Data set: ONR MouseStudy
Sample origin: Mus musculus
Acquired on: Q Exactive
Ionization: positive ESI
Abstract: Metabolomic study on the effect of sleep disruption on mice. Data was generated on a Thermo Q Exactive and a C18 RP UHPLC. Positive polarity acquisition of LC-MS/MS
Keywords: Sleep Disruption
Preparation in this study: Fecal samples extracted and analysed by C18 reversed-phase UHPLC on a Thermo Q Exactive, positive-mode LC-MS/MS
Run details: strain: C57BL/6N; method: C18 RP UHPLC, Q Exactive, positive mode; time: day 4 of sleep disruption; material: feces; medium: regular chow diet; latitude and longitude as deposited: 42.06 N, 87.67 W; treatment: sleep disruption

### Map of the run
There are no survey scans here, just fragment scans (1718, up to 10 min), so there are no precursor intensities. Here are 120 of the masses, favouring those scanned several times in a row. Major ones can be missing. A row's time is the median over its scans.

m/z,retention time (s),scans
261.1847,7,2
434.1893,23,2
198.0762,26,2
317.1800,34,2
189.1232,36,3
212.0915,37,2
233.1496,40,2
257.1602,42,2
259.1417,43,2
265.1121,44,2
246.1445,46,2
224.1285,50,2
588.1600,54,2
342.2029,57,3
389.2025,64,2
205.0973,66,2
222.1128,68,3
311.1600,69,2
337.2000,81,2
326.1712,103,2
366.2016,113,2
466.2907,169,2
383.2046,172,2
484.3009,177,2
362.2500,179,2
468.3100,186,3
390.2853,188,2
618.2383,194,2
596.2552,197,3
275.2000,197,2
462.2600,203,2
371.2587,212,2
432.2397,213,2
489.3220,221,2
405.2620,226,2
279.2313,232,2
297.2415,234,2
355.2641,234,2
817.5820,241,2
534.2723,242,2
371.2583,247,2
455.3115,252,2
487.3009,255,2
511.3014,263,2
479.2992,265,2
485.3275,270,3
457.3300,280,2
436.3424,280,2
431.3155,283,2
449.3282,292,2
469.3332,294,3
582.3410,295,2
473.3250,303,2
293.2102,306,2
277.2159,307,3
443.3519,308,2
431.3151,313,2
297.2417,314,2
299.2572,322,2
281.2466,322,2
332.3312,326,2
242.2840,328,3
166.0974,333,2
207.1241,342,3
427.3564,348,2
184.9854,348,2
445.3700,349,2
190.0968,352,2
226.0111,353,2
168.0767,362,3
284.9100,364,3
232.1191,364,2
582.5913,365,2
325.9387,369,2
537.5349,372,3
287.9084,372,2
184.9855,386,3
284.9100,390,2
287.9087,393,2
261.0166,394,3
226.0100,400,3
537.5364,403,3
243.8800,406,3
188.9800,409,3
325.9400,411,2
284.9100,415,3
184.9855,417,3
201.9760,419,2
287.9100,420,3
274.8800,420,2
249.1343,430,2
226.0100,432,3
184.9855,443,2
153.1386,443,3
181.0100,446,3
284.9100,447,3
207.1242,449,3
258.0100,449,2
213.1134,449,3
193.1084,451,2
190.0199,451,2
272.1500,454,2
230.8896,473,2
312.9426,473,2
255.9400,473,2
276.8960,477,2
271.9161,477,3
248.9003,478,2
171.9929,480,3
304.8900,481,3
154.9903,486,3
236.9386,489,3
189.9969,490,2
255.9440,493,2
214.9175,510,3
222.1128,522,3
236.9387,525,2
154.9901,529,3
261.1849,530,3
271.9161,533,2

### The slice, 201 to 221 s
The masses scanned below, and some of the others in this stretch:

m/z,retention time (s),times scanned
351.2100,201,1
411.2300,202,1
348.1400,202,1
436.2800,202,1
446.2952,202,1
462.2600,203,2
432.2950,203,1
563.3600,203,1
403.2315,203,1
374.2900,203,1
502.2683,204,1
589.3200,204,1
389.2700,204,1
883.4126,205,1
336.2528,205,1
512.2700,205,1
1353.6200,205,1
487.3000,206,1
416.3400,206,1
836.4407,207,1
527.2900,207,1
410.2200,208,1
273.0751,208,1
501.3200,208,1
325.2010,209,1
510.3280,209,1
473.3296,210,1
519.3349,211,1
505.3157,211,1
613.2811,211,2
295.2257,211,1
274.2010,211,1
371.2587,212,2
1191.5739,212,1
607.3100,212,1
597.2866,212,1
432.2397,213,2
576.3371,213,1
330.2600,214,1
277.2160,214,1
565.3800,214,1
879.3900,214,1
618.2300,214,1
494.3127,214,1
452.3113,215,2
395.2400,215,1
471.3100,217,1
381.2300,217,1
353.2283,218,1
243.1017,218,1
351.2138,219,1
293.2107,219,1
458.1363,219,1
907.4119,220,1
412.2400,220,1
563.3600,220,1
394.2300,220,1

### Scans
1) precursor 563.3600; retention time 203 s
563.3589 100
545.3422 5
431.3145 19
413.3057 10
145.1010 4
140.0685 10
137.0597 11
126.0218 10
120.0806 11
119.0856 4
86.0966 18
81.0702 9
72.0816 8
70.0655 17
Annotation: By mass alone: 145.1010 C11H13+, 120.0806 C8H10N+, 119.0856 C9H11+, 86.0966 C5H12N+, 81.0702 C6H9+, 72.0816 C4H10N+, 70.0655 C4H8N+. Formula: undetermined. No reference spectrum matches.

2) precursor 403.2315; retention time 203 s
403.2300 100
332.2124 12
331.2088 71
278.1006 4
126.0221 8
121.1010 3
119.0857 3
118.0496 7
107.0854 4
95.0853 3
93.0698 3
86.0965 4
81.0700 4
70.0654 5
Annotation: C18H36NaO8+; most likely C18H36O8 as [M+Na]+. No structure assigned. Estimated probability 0.89.
Peak assignments:
  403.2300: precursor
  331.2088: C15H32NaO6+ loss of C3H4O2
  119.0857: C9H11+
  107.0854: C8H11+
  95.0853: C7H11+
  93.0698: C7H9+
  81.0700: C6H9+

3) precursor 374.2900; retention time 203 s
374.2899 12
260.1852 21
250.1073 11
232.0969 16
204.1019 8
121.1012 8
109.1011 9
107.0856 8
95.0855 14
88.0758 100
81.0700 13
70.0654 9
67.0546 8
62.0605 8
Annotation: Ion formula probably C20H40NO5+. A better scan would help confirm this. Estimated probability 0.75.
Peak assignments:
  374.2899: precursor
  260.1852: C13H26NO4+ loss of C7H14O
  109.1011: C8H13+
  107.0856: C8H11+
  95.0855: C7H11+
  88.0758: C4H10NO+
  81.0700: C6H9+
  70.0654: C4H8N+
  67.0546: C5H7+
  62.0605: C2H8NO+

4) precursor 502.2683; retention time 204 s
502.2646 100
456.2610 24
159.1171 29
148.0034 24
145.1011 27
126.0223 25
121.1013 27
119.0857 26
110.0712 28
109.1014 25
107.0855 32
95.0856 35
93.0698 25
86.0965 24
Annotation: By mass alone: 159.1171 C12H15+, 145.1011 C11H13+, 119.0857 C9H11+, 109.1014 C8H13+, 107.0855 C8H11+, 95.0856 C7H11+, 93.0698 C7H9+, 86.0965 C5H12N+. Ranked ion formulas (unconfirmed): C30H36N3O4+ 0.12. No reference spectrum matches.

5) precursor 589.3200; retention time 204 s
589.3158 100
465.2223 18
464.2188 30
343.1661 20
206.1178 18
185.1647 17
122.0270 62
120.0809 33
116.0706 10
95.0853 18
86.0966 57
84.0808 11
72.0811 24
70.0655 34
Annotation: By mass alone: 120.0809 C8H10N+, 116.0706 C5H10NO2+, 95.0853 C7H11+, 86.0966 C5H12N+, 84.0808 C5H10N+, 72.0811 C4H10N+, 70.0655 C4H8N+. Formula: undetermined. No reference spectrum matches.

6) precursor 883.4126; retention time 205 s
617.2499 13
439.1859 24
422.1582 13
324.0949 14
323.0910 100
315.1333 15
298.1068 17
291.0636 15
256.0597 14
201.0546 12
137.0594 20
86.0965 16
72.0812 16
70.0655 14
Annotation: By mass alone: 86.0965 C5H12N+, 72.0812 C4H10N+, 70.0655 C4H8N+. Formula: undetermined. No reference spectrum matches.

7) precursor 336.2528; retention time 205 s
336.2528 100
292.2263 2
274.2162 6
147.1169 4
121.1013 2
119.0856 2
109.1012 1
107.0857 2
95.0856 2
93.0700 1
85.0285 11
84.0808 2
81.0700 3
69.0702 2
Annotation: The ion is C20H34NO3+. Estimated probability 1.00.
Peak assignments:
  336.2528: precursor
  292.2263: C18H30NO2+ loss of C2H4O
  274.2162: C18H28NO+ loss of C2H6O2
  147.1169: C11H15+ loss of C9H19NO3
  119.0856: C9H11+
  109.1012: C8H13+
  107.0857: C8H11+
  95.0856: C7H11+
  93.0700: C7H9+
  85.0285: C4H5O2+
  84.0808: C5H10N+
  81.0700: C6H9+
  69.0702: C5H9+

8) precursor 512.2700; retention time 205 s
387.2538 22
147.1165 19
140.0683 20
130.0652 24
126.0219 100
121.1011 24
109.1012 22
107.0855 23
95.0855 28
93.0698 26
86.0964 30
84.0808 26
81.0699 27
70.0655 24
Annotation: The ion is C26H42NO7S+. Estimated probability 0.92.
Peak assignments:
  387.2538: C24H35O4+ loss of C2H7NO3S
  147.1165: C11H15+
  130.0652: C9H8N+
  126.0219: C2H8NO3S+
  109.1012: C8H13+
  107.0855: C8H11+
  95.0855: C7H11+
  93.0698: C7H9+
  86.0964: C5H12N+
  84.0808: C5H10N+
  81.0699: C6H9+
  70.0655: C4H8N+

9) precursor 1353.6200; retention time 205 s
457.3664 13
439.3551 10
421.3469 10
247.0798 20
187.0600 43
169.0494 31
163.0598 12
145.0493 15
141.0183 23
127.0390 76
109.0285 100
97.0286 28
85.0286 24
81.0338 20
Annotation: By mass alone: 85.0286 C4H5O2+. Formula: undetermined. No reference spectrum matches.

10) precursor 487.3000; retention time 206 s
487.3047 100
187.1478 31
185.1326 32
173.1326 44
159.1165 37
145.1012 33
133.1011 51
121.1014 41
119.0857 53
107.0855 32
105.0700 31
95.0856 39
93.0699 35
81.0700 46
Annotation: By mass alone: 173.1326 C13H17+, 159.1165 C12H15+, 145.1012 C11H13+, 133.1011 C10H13+, 119.0857 C9H11+, 107.0855 C8H11+, 105.0700 C8H9+, 95.0856 C7H11+, 93.0699 C7H9+, 81.0700 C6H9+. Ranked ion formulas (unconfirmed): C24H43N2O8+ 0.12. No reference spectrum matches.

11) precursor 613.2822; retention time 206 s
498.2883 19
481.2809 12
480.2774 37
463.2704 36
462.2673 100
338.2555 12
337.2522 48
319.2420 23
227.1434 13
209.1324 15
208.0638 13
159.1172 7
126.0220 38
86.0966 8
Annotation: Tentatively 3-Sulfocholyltaurine, CC(CCC(=O)NCCS(=O)(=O)O)C1CCC2C3C(O)CC4CC(OS(=O)(=O)O)CCC4(C)C3CC(O)C12C or a related isomer (C26H45NO10S2, [M+NH4]+). Estimated probability 0.52.
Ranked candidates for C26H45NO10S2 [M+NH4]+:
  3-Sulfocholyltaurine, CC(CCC(=O)NCCS(=O)(=O)O)C1CCC2C3C(O)CC4CC(OS(=O)(=O)O)CCC4(C)C3CC(O)C12C (0.28)
  CC(CCC(=O)NCCS(=O)(=O)O)C1CCC2C3C(OS(=O)(=O)O)CC4CC(O)CCC4(C)C3CC(O)C12C (0.14)
  CC(CCC(=O)NCCS(=O)(=O)O)C1CCC2C3C(O)CC4CC(O)CCC4(C)C3CC(OS(=O)(=O)O)C12C (in silico) (0.03)
  something else (0.55)
Peak assignments:
  480.2774: C22H42NO10+ loss of C4H7NS2
  462.2673: C22H40NO9+ loss of C4H9NOS2
  227.1434: C16H19O+
  208.0638: C7H14NO4S+
  159.1172: C12H15+
  126.0220: C2H8NO3S+
  86.0966: C5H12N+

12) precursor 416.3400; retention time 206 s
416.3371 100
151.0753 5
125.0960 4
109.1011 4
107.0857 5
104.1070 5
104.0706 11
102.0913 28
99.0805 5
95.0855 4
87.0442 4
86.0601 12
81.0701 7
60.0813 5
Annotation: Ion formula probably C23H46NO5+. A better scan would help confirm this. Estimated probability 0.58.
Peak assignments:
  416.3371: precursor
  151.0753: C9H11O2+
  125.0960: C8H13O+
  109.1011: C8H13+
  107.0857: C8H11+
  104.1070: C5H14NO+
  104.0706: C4H10NO2+
  102.0913: C5H12NO+
  99.0805: C6H11O+
  95.0855: C7H11+
  87.0442: C4H7O2+
  86.0601: C4H8NO+
  81.0701: C6H9+
  60.0813: C3H10N+

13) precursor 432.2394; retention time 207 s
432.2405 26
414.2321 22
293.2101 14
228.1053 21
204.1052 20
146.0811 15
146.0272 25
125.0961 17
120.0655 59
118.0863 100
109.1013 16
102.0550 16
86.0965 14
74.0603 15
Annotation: Ion formula probably C21H38NO6S+. A better scan would help confirm this. Estimated probability 0.75.
Peak assignments:
  432.2405: precursor
  414.2321: C21H36NO5S+ loss of H2O
  293.2101: C18H29O3+ loss of C3H9NO3S
  228.1053: C11H18NO2S+
  204.1052: C9H18NO2S+
  146.0811: C6H12NO3+
  146.0272: C5H8NO2S+
  125.0961: C8H13O+
  120.0655: C4H10NO3+
  118.0863: C5H12NO2+
  109.1013: C8H13+
  102.0550: C4H8NO2+
  86.0965: C5H12N+
  74.0603: C3H8NO+

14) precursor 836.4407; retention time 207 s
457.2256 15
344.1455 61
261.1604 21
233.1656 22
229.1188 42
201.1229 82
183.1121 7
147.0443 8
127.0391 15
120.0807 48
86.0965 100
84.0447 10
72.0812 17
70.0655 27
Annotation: C39H62N7O13+; most likely C39H61N7O13 as [M+H]+. No structure assigned. Estimated probability 0.92.
Peak assignments:
  261.1604: C15H21N2O2+
  233.1656: C14H21N2O+
  201.1229: C9H17N2O3+
  183.1121: C9H15N2O2+
  147.0443: C9H7O2+
  127.0391: C6H7O3+
  120.0807: C8H10N+
  86.0965: C5H12N+
  84.0447: C4H6NO+
  72.0812: C4H10N+
  70.0655: C4H8N+

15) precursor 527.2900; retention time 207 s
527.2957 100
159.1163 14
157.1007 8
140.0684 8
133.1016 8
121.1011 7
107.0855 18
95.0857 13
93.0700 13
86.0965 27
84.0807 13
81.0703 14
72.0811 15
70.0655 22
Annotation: By mass alone: 159.1163 C12H15+, 157.1007 C12H13+, 133.1016 C10H13+, 107.0855 C8H11+, 95.0857 C7H11+, 93.0700 C7H9+, 86.0965 C5H12N+, 84.0807 C5H10N+, 81.0703 C6H9+, 72.0811 C4H10N+, 70.0655 C4H8N+. Ranked ion formulas (unconfirmed): C33H39N2O4+ 0.10. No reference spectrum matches.

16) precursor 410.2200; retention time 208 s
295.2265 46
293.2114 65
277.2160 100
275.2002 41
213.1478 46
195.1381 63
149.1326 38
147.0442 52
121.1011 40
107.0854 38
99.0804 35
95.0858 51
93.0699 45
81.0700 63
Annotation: By mass alone: 149.1326 C11H17+, 107.0854 C8H11+, 95.0858 C7H11+, 93.0699 C7H9+, 81.0700 C6H9+. Formula: undetermined. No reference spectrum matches.

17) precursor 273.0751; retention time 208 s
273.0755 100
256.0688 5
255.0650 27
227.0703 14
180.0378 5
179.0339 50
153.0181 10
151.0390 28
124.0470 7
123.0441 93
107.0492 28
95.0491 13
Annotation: Tentatively BIDD:ER0071, O=C1c2c(O)cc(O)cc2OCC1c1ccc(O)cc1 (C15H12O5, [M+H]+). Estimated probability 0.52. Likely class: Isoflavonoids.
Ranked candidates for C15H12O5 [M+H]+:
  BIDD:ER0071, O=C1c2c(O)cc(O)cc2OCC1c1ccc(O)cc1 (0.52)
  6-Hydroxydihydrodaidzein, O=C1c2cc(O)c(O)cc2OCC1c1ccc(O)cc1 (0.18)
  8-Hydroxydihydrodaidzein, O=C1c2ccc(O)c(O)c2OCC1c1ccc(O)cc1 (0.05)
  7,8-dihydroxy-3-(4-hydroxyphenyl)-3,4-dihydrochromen-2-one, O=C1Oc2c(ccc(O)c2O)CC1c1ccc(O)cc1 (0.04)
  something else (0.21)
Peak assignments:
  273.0755: precursor
  255.0650: C15H11O4+ loss of H2O
  227.0703: C14H11O3+ loss of CH2O2
  179.0339: C9H7O4+ loss of C6H6O
  153.0181: C7H5O4+ loss of C8H8O
  151.0390: C8H7O3+ loss of C7H6O2
  123.0441: C7H7O2+ loss of C8H6O3
  107.0492: C7H7O+ loss of C8H6O4
  95.0491: C6H7O+ loss of C9H6O4

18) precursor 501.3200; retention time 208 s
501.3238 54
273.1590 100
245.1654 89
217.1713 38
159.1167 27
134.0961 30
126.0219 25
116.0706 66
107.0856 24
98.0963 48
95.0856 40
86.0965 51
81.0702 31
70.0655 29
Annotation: By mass alone: 159.1167 C12H15+, 134.0961 C9H12N+, 116.0706 C5H10NO2+, 107.0856 C8H11+, 98.0963 C6H12N+, 95.0856 C7H11+, 86.0965 C5H12N+, 81.0702 C6H9+, 70.0655 C4H8N+. Formula: undetermined. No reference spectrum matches.

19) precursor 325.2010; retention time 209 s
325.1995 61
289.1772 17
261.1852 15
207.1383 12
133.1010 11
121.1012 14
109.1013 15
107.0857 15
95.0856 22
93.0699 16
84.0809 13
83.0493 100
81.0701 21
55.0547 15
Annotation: Precursor loses CH2O2 + H2O to 261.1852. By mass alone: 133.1010 C10H13+, 109.1013 C8H13+, 107.0857 C8H11+, 95.0856 C7H11+, 93.0699 C7H9+, 84.0809 C5H10N+, 81.0701 C6H9+, 55.0547 C4H7+. Formula: undetermined. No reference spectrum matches.

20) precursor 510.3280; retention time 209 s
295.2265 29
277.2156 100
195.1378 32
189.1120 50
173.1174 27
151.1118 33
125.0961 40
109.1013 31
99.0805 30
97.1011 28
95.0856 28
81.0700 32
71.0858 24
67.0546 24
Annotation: C24H48NO10+; most likely C24H44O10 as [M+NH4]+. No structure assigned. Estimated probability 0.90.
Peak assignments:
  277.2156: C18H29O2+
  195.1378: C12H19O2+
  189.1120: C9H17O4+
  173.1174: C9H17O3+
  151.1118: C10H15O+
  125.0961: C8H13O+
  109.1013: C8H13+
  99.0805: C6H11O+
  97.1011: C7H13+
  95.0856: C7H11+
  81.0700: C6H9+
  71.0858: C5H11+
  67.0546: C5H7+

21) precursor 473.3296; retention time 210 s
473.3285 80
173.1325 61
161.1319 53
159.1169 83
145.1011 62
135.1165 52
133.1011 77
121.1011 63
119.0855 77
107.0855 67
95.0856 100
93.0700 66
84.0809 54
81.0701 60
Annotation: By mass alone: 173.1325 C13H17+, 161.1319 C12H17+, 159.1169 C12H15+, 145.1011 C11H13+, 135.1165 C10H15+, 133.1011 C10H13+, 119.0855 C9H11+, 107.0855 C8H11+, 95.0856 C7H11+, 93.0700 C7H9+, 84.0809 C5H10N+, 81.0701 C6H9+. Formula: undetermined. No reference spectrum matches.

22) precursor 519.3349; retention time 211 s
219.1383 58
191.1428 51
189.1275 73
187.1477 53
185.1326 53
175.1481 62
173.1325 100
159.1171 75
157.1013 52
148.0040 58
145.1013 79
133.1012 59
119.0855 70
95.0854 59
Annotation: By mass alone: 173.1325 C13H17+, 159.1171 C12H15+, 157.1013 C12H13+, 145.1013 C11H13+, 133.1012 C10H13+, 119.0855 C9H11+, 95.0854 C7H11+. Formula: undetermined. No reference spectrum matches.

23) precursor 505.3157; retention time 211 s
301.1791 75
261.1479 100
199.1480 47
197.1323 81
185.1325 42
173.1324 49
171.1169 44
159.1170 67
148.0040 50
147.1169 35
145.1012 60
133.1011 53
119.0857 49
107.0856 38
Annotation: C29H45O7+; most likely C29H44O7 as [M+H]+. No structure assigned. Estimated probability 0.71.
Ranked candidates for C29H44O7 [M+H]+:
  COC(=O)CCC(C)C1CCC2C3C(OC(C)=O)CC4CC(OC(C)=O)CCC4(C)C3CC(=O)C12C (0.05)
  COC(=O)CCC(C)C1CCC2C3C(OC(C)=O)CC4C(OC(C)=O)C(=O)CCC4(C)C3CCC12C (0.04)
  COC(=O)CCC(C)C1CCC2C3CCC4CC(OC(C)=O)CCC4(C)C3C(=O)C(OC(C)=O)C12C (0.04)
  something else (0.87)
Peak assignments:
  301.1791: C19H25O3+
  261.1479: C16H21O3+
  199.1480: C15H19+
  197.1323: C15H17+
  185.1325: C14H17+
  173.1324: C13H17+
  171.1169: C13H15+
  159.1170: C12H15+
  147.1169: C11H15+
  145.1012: C11H13+
  133.1011: C10H13+
  119.0857: C9H11+
  107.0856: C8H11+

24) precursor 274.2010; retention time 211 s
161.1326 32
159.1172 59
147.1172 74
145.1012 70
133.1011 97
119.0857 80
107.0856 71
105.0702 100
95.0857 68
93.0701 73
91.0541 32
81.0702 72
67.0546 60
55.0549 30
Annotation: C14H28NO4+; most likely C14H27NO4 as [M+H]+. No structure assigned. Estimated probability 0.71.
Peak assignments:
  161.1326: C12H17+
  159.1172: C12H15+
  147.1172: C11H15+
  145.1012: C11H13+
  133.1011: C10H13+
  119.0857: C9H11+
  107.0856: C8H11+
  105.0702: C8H9+
  95.0857: C7H11+ loss of C7H17NO4
  93.0701: C7H9+
  91.0541: C7H7+
  81.0702: C6H9+ loss of C8H19NO4
  67.0546: C5H7+
  55.0549: C4H7+

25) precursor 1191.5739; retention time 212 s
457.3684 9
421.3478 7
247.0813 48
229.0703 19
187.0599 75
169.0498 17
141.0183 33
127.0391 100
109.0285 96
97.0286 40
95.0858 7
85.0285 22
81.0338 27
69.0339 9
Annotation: C57H91O26+; most likely C57H90O26 as [M+H]+. No structure assigned. Estimated probability 0.92.
Ranked candidates for C57H90O26 [M+H]+:
  CC(=O)OCC1OC(OC2C(O)COC(OC3C(O)C(C)(C)CC4C5=CCC6C7(C)CCC(OC8OC(C(=O)O)C(O)C(O)C8OC8OC(CO)C(O)C(O)C8O)C(C)(CO)C7CCC6(C)C5(C)CCC43C)C2O)C(O)C(OC(C)=O)C1O (in silico) (0.07)
  CC(=O)OCC1OC(OC2C(O)COC(OC3C(O)C(C)(C)CC4C5=CCC6C7(C)CCC(OC8OC(C(=O)O)C(O)C(O)C8OC8OC(CO)C(O)C(O)C8O)C(C)(CO)C7CCC6(C)C5(C)CCC43C)C2O)C(O)C(O)C1OC(C)=O (in silico) (0.06)
  something else (0.87)
Peak assignments:
  457.3684: C30H49O3+
  421.3478: C30H45O+
  247.0813: C10H15O7+
  229.0703: C10H13O6+
  187.0599: C8H11O5+
  169.0498: C8H9O4+
  141.0183: C6H5O4+
  127.0391: C6H7O3+
  109.0285: C6H5O2+
  97.0286: C5H5O2+
  95.0858: C7H11+
  85.0285: C4H5O2+
  81.0338: C5H5O+
  69.0339: C4H5O+

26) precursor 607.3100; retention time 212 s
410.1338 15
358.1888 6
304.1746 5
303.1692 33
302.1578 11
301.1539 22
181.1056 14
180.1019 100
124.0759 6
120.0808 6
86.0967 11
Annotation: C33H43N4O7+; most likely C33H42N4O7 as [M+H]+. No structure assigned. Estimated probability 0.74.
Peak assignments:
  410.1338: C21H20N3O6+ loss of C12H23NO
  303.1692: C17H23N2O3+
  301.1539: C17H21N2O3+
  180.1019: C10H14NO2+
  124.0759: C7H10NO+
  120.0808: C8H10N+
  86.0967: C5H12N+

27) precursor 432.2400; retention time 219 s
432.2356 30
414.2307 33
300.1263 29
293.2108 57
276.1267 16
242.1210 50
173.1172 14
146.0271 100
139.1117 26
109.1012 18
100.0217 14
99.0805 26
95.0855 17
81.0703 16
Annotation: C21H38NO6S+; most likely C21H37NO6S as [M+H]+. No structure assigned. Estimated probability 0.87.
Peak assignments:
  414.2307: C21H36NO5S+ loss of H2O
  300.1263: C14H22NO4S+ loss of C7H16O2
  293.2108: C18H29O3+ loss of C3H9NO3S
  276.1267: C12H22NO4S+ loss of C9H16O2
  242.1210: C12H20NO2S+ loss of C9H18O4
  173.1172: C9H17O3+
  146.0271: C5H8NO2S+
  139.1117: C9H15O+
  109.1012: C8H13+
  100.0217: C4H6NS+
  99.0805: C6H11O+
  95.0855: C7H11+
  81.0703: C6H9+

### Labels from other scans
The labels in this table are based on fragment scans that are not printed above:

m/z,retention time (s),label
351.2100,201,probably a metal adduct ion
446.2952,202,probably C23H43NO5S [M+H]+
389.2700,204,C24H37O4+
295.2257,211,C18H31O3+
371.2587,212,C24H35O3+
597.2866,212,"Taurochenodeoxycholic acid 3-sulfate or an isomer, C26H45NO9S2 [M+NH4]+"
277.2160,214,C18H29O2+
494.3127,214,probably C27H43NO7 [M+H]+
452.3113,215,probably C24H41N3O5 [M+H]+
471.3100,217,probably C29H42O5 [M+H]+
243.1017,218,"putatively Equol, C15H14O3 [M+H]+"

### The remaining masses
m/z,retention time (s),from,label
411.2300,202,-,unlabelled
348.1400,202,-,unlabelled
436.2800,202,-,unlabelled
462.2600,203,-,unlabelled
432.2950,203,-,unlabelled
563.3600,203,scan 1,unlabelled
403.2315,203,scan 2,probably C18H36O8 [M+Na]+
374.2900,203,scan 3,tentatively C20H40NO5+
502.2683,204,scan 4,unlabelled
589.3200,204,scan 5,unlabelled
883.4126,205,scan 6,unlabelled
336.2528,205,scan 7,C20H34NO3+
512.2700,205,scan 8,C26H42NO7S+
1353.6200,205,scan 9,unlabelled
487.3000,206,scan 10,unlabelled
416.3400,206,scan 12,tentatively C23H46NO5+
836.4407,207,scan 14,probably C39H61N7O13 [M+H]+
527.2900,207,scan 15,unlabelled
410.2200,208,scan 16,unlabelled
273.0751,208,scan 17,"tentatively BIDD:ER0071, C15H12O5 [M+H]+"
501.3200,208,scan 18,unlabelled
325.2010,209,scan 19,unlabelled
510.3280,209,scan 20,probably C24H44O10 [M+NH4]+
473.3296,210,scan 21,unlabelled
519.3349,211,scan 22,unlabelled
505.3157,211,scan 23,probably C29H44O7 [M+H]+
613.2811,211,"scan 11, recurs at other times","tentatively 3-Sulfocholyltaurine or an isomer, C26H45NO10S2 [M+NH4]+ (perhaps background, or a peak's tail)"
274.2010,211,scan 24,probably C14H27NO4 [M+H]+
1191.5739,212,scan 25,probably C57H90O26 [M+H]+
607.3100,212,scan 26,probably C33H42N4O7 [M+H]+
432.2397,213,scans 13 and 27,probably C21H37NO6S [M+H]+
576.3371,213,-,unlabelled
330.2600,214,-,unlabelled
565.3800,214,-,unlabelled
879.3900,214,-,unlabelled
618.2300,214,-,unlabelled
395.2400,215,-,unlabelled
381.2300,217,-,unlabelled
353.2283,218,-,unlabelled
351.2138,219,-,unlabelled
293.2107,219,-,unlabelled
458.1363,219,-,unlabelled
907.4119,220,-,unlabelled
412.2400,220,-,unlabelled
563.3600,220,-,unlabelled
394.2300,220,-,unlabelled